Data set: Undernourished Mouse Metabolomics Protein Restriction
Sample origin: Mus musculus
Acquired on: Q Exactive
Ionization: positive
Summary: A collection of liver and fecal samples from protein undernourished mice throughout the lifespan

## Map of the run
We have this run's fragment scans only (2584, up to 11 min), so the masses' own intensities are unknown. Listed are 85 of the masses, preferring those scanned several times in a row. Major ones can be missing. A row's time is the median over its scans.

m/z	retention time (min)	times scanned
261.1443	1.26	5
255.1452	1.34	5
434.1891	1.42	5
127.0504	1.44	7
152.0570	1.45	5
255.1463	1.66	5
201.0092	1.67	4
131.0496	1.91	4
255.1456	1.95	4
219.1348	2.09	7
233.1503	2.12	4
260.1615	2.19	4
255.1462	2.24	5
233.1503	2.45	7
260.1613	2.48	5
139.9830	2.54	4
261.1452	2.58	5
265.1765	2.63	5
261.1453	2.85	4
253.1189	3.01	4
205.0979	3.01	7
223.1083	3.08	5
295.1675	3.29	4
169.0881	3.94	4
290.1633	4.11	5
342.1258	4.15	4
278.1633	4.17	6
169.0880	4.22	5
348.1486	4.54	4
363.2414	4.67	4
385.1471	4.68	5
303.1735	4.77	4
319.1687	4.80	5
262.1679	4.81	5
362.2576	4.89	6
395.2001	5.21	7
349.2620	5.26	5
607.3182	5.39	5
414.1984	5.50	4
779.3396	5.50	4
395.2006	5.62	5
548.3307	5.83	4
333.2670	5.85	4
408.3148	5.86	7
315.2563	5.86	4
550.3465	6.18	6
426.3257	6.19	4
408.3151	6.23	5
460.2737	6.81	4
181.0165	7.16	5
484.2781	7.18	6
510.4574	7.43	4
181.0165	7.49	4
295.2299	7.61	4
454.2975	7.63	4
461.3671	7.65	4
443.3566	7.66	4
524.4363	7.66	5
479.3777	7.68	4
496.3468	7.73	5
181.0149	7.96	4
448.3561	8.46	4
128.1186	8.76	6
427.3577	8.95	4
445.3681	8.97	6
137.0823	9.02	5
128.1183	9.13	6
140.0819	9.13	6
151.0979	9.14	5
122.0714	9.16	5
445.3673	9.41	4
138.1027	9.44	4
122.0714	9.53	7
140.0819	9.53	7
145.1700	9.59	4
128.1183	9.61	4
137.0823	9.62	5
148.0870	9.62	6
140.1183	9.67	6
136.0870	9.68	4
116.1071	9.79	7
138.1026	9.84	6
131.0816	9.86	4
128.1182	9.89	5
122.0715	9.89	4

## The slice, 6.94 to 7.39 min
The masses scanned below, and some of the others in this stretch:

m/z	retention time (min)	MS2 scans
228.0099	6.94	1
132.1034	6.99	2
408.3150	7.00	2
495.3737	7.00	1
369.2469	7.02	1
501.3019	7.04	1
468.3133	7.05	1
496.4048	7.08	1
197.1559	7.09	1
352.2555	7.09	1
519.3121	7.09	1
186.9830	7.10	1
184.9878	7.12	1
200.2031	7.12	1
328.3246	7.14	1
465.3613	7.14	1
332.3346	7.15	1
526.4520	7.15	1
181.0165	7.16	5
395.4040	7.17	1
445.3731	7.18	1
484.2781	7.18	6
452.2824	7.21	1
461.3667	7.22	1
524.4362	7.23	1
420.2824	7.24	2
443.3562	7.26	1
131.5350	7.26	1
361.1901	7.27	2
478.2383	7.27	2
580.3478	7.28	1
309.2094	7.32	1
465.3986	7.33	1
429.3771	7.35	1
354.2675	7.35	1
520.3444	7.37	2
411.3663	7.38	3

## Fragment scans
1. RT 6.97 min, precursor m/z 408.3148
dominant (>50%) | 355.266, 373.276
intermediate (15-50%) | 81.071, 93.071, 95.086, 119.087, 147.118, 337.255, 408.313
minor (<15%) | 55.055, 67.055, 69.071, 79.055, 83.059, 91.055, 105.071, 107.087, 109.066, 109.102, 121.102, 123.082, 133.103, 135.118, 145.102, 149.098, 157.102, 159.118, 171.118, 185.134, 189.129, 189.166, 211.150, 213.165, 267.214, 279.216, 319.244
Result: C24H42NO4+; most likely C24H38O4 as [M+NH4]+. No structure assigned. Class: Steroids and steroid derivatives. This scan alone may not settle the call.
Annotated peaks:
55.055 C4H7+
67.055 C5H7+
69.071 C5H9+
79.055 C6H7+
81.071 C6H9+
91.055 C7H7+
93.071 C7H9+
95.086 C7H11+
105.071 C8H9+
107.087 C8H11+
109.066 C7H9O+
109.102 C8H13+
119.087 C9H11+
121.102 C9H13+
123.082 C8H11O+
133.103 C10H13+
135.118 C10H15+
145.102 C11H13+
147.118 C11H15+
149.098 C10H13O+
157.102 C12H13+
159.118 C12H15+
171.118 C13H15+
185.134 C14H17+
189.129 C13H17O+
189.166 C14H21+
211.150 C16H19+
213.165 C16H21+
319.244 C24H31+
337.255 C24H33O+
355.266 C24H35O2+ (loss of 2 H2O + NH3)
373.276 C24H37O3+ (loss of H2O + NH3)
408.313 C24H42NO4+ precursor
Candidates for C24H38O4 [M+NH4]+, with the chance of each:
7alpha-hydroxy-3-oxo-5beta-cholan-24-oate, CC(CCC(=O)O)C1CCC2C3C(O)CC4CC(=O)CCC4(C)C3CCC12C 22%
12alpha-hydroxy-3-oxo-5beta-cholan-24-oate, CC(CCC(=O)O)C1CCC2C3CCC4CC(=O)CCC4(C)C3CC(O)C12C 20%
CC(CCC(=O)O)C1CCC2C3CC(=O)C4CC(O)CCC4(C)C3CCC12C 10%
1alpha-Hydroxy-3-oxo-5beta-cholan-24-oic Acid, CC(CCC(=O)O)C1CCC2C3CCC4CC(=O)CC(O)C4(C)C3CCC12C 4%
7-Ketoisodeoxycholic acid, CC(CCC(=O)O)C1CCC2C3C(=O)CC4CCCCC4(C)C3CC(O)C12C 4%
not listed 40%

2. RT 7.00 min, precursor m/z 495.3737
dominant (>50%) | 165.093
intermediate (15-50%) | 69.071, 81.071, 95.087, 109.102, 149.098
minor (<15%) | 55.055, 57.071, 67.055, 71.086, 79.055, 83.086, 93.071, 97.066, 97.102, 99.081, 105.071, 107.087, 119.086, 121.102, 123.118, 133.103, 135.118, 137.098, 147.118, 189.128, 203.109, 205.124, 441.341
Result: Ion formula probably C29H51O6+. Another ion of the same compound would help confirm this.
Annotated peaks:
55.055 C4H7+
57.071 C4H9+
67.055 C5H7+
69.071 C5H9+
71.086 C5H11+
79.055 C6H7+
81.071 C6H9+
83.086 C6H11+
93.071 C7H9+
95.087 C7H11+
97.066 C6H9O+
97.102 C7H13+
99.081 C6H11O+
105.071 C8H9+
107.087 C8H11+
109.102 C8H13+
119.086 C9H11+
121.102 C9H13+
123.118 C9H15+
133.103 C10H13+
135.118 C10H15+
137.098 C9H13O+
147.118 C11H15+
149.098 C10H13O+
165.093 C10H13O2+
189.128 C13H17O+
203.109 C13H15O2+
205.124 C13H17O2+
441.341 C29H45O3+ (loss of 3 H2O)

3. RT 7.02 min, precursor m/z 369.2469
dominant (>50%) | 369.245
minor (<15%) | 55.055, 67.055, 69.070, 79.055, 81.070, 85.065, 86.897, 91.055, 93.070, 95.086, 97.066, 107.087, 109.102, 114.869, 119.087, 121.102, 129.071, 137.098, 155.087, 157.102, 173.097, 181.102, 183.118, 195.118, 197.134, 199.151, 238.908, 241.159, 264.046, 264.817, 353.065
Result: Fragments with one fitting formula: 121.102 C9H13+, 109.102 C8H13+, 107.087 C8H11+, 95.086 C7H11+, 69.070 C5H9+, 67.055 C5H7+, 55.055 C4H7+. Formula candidates: C21H37O3S+ 0.30; C24H33O3+ 0.15; C17H37O8+ 0.12. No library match.

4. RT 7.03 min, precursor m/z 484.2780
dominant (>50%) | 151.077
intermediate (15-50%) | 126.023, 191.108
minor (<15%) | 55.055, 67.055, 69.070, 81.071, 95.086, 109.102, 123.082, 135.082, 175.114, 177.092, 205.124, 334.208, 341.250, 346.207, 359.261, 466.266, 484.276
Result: Fragments with one fitting formula: 95.086 C7H11+. Formula candidates: C25H42NO6S+ 0.15. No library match.

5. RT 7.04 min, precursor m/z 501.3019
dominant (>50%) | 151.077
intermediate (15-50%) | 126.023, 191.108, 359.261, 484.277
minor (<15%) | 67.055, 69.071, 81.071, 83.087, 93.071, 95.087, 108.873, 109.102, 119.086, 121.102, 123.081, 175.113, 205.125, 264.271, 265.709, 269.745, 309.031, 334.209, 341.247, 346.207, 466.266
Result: Losses from the precursor: NH3 to 484.277, H2O + NH3 to 466.266. Fragments with one fitting formula: 121.102 C9H13+, 109.102 C8H13+, 95.087 C7H11+, 93.071 C7H9+, 81.071 C6H9+, 69.071 C5H9+, 67.055 C5H7+. Formula candidates: C25H45N2O6S+ 0.42. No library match.

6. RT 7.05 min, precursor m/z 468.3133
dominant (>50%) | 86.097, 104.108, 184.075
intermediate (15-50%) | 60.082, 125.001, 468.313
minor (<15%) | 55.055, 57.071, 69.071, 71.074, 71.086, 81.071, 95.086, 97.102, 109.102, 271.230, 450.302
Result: Ion formula probably C22H47NO7P+. This scan alone may not settle the call.
Annotated peaks:
57.071 C4H9+
60.082 C3H10N+
69.071 C5H9+
71.086 C5H11+
81.071 C6H9+
86.097 C5H12N+
95.086 C7H11+
104.108 C5H14NO+
125.001 C2H6O4P+
450.302 C22H45NO6P+ (loss of H2O)
468.313 C22H47NO7P+ precursor

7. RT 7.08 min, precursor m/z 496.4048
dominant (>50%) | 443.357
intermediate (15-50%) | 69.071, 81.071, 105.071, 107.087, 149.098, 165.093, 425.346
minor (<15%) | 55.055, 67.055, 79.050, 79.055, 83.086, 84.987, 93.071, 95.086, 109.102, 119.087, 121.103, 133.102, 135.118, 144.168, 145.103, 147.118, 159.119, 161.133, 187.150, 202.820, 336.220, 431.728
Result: C29H54NO5+; most likely C29H50O5 as [M+NH4]+. No structure assigned.
Annotated peaks:
55.055 C4H7+
67.055 C5H7+
69.071 C5H9+
79.055 C6H7+
81.071 C6H9+
83.086 C6H11+
93.071 C7H9+
95.086 C7H11+
105.071 C8H9+
107.087 C8H11+
109.102 C8H13+
119.087 C9H11+
121.103 C9H13+
133.102 C10H13+
135.118 C10H15+
145.103 C11H13+
147.118 C11H15+
149.098 C10H13O+
159.119 C12H15+
161.133 C12H17+
165.093 C10H13O2+
187.150 C14H19+
425.346 C29H45O2+
443.357 C29H47O3+ (loss of 2 H2O + NH3)

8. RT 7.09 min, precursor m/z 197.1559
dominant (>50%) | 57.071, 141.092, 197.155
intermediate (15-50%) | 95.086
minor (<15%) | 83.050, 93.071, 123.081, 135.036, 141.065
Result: Ion formula probably C12H21O2+. This scan alone may not settle the call.
Annotated peaks:
57.071 C4H9+ (loss of C8H12O2)
83.050 C5H7O+ (loss of C7H14O)
93.071 C7H9+ (loss of C5H12O2)
95.086 C7H11+ (loss of C5H10O2)
123.081 C8H11O+ (loss of C4H10O)
141.092 C8H13O2+ (loss of C4H8)
197.155 C12H21O2+ precursor
Candidates for C12H20O2 [M+H]+, with the chance of each:
2-tert-butyl-5,5-dimethylcyclohexane-1,3-dione, CC1(C)CC(=O)C(C(C)(C)C)C(=O)C1 28%
5,5-dimethyl-3-(2-methylpropoxy)cyclohex-2-en-1-one, CC(C)COC1=CC(=O)CC(C)(C)C1 4%
not listed 68%

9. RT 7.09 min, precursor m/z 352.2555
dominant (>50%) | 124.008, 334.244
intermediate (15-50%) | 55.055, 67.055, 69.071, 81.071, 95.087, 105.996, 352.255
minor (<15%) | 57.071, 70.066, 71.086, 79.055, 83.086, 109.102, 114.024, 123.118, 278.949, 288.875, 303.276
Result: Losses from the precursor: H2O to 334.244. Fragments with one fitting formula: 123.118 C9H15+, 109.102 C8H13+, 95.087 C7H11+, 83.086 C6H11+, 81.071 C6H9+, 71.086 C5H11+, 70.066 C4H8N+, 69.071 C5H9+, 67.055 C5H7+, 57.071 C4H9+, 55.055 C4H7+. Formula candidates: C17H38NO4S+ 0.38. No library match.

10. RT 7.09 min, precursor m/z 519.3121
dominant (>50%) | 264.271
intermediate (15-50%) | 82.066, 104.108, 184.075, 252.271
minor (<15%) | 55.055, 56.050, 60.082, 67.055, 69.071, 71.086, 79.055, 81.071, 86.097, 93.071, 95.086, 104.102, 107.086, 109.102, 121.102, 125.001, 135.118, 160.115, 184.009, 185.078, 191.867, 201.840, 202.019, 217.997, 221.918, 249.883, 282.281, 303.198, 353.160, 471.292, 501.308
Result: Fragments with one fitting formula: 121.102 C9H13+, 109.102 C8H13+, 107.086 C8H11+, 104.108 C5H14NO+, 95.086 C7H11+, 93.071 C7H9+, 86.097 C5H12N+, 82.066 C5H8N+, 81.071 C6H9+, 71.086 C5H11+, 69.071 C5H9+, 67.055 C5H7+, 56.050 C3H6N+, 55.055 C4H7+. Possible markers: 104.108 (choline). No confident formula. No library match.

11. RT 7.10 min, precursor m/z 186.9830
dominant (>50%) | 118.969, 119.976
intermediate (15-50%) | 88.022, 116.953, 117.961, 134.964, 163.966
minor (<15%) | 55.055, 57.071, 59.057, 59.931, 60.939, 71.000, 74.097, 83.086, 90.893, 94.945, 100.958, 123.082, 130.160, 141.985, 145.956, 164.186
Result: Likely inorganic or metal-containing ion.

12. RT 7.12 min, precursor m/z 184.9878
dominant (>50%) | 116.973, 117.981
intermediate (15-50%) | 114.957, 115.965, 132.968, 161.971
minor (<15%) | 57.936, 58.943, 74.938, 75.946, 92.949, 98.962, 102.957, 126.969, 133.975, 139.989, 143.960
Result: Likely inorganic or metal-containing ion.

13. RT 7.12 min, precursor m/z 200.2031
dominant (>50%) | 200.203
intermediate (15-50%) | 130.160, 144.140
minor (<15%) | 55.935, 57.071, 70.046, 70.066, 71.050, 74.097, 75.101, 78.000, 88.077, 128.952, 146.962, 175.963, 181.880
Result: C12H26NO+; most likely C12H25NO as [M+H]+. No structure assigned. This scan alone may not settle the call.
Annotated peaks:
57.071 C4H9+ (loss of C8H17NO)
70.066 C4H8N+ (loss of C8H18O)
71.050 C4H7O+ (loss of C8H19N)
74.097 C4H12N+ (loss of C8H14O)
88.077 C4H10NO+ (loss of C8H16)
130.160 C8H20N+ (loss of C4H6O)
144.140 C8H18NO+ (loss of C4H8)
200.203 C12H26NO+ precursor
Candidates for C12H25NO [M+H]+, with the chance of each:
N,N-dibutylbutanamide, CCCCN(CCCC)C(=O)CCC 35%
not listed 65%

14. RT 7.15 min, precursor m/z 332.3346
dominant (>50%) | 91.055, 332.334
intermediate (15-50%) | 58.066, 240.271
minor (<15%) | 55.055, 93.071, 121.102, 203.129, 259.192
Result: [M]+ of C23H42N; a weak lead is dodecyl-[(4-ethylphenyl)methyl]-dimethylazanium, CCCCCCCCCCCC[N+](C)(C)Cc1ccc(CC)cc1 or something close to it. Class: Benzene and substituted derivatives. This scan alone may not settle the call.
Annotated peaks:
58.066 C3H8N+
91.055 C7H7+
93.071 C7H9+
121.102 C9H13+
240.271 C16H34N+ (loss of C7H8)
332.334 C23H42N+ precursor

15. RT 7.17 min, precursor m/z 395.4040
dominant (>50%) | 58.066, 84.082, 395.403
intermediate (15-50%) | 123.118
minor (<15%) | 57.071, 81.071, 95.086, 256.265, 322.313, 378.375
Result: [M+H]+ of C25H50N2O; a weak lead is N-(2,2,6,6-tetramethylpiperidin-4-yl)hexadecanamide, CCCCCCCCCCCCCCCC(=O)NC1CC(C)(C)NC(C)(C)C1 or something close to it. This scan alone may not settle the call.
Annotated peaks:
57.071 C4H9+
58.066 C3H8N+
81.071 C6H9+
84.082 C5H10N+
123.118 C9H15+
256.265 C16H34NO+ (loss of C9H17N)
322.313 C21H40NO+ (loss of C4H11N)
378.375 C25H48NO+ (loss of NH3)
395.403 C25H51N2O+ precursor

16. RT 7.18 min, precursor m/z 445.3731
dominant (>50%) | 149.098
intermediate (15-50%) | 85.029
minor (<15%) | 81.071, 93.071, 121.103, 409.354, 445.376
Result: Ion formula probably C29H49O3+. Another ion of the same compound would help confirm this.
Annotated peaks:
81.071 C6H9+
85.029 C4H5O2+
93.071 C7H9+
121.103 C9H13+
149.098 C10H13O+

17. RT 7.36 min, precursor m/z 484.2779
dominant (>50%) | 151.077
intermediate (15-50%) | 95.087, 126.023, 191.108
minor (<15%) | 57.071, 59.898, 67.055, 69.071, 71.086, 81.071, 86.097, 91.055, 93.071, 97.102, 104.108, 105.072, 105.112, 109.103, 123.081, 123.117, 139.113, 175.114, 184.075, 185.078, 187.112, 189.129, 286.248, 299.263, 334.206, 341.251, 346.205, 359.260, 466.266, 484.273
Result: Ion formula probably C25H42NO6S+. This scan alone may not settle the call.
Annotated peaks:
57.071 C4H9+
67.055 C5H7+
69.071 C5H9+
81.071 C6H9+
86.097 C5H12N+
93.071 C7H9+
95.087 C7H11+
104.108 C5H14NO+
109.103 C8H13+
123.081 C8H11O+
126.023 C2H8NO3S+
151.077 C9H11O2+
184.075 C12H10NO+
484.273 C25H42NO6S+ precursor
Candidates for C25H41NO6S [M+H]+, with the chance of each:
Cc1c(O)cc2c(c1C)OC(C)(CCCC(C)CCCC(C)C(=O)NCCS(=O)(=O)O)CC2 (in silico) 11%
not listed 89%

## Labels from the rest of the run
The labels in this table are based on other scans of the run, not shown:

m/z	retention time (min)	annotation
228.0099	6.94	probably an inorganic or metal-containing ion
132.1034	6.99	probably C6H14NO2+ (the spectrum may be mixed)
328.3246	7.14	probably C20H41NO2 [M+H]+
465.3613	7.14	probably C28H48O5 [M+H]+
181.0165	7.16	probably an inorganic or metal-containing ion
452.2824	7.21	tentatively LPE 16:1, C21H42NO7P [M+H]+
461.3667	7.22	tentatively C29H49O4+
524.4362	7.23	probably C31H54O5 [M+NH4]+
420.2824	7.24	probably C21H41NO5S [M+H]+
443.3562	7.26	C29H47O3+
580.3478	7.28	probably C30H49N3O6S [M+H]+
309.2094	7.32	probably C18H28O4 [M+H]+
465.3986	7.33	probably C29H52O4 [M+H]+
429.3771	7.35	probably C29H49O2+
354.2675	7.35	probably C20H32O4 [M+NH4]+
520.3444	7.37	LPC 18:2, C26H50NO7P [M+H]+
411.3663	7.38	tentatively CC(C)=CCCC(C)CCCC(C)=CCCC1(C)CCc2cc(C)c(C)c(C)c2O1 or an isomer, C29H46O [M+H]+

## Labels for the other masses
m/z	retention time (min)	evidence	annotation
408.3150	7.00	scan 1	probably C24H38O4 [M+NH4]+
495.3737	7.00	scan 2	tentatively C29H51O6+
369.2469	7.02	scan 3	unlabelled
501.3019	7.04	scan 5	unlabelled
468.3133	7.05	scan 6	tentatively C22H47NO7P+
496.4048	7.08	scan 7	probably C29H50O5 [M+NH4]+
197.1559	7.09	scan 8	tentatively C12H21O2+
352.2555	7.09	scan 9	unlabelled
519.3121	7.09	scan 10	unlabelled
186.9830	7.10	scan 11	probably an inorganic or metal-containing ion
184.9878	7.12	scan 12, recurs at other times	probably an inorganic or metal-containing ion (perhaps background, or a peak's tail)
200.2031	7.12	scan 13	probably C12H25NO [M+H]+
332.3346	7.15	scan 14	tentatively dodecyl-[(4-ethylphenyl)methyl]-dimethylazanium or an isomer, C23H42N [M]+, usually a lab contaminant
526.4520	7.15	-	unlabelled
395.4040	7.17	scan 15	tentatively N-(2,2,6,6-tetramethylpiperidin-4-yl)hexadecanamide or an isomer, C25H50N2O [M+H]+, usually a lab contaminant
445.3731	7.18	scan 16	tentatively C29H49O3+
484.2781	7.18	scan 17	tentatively C25H42NO6S+
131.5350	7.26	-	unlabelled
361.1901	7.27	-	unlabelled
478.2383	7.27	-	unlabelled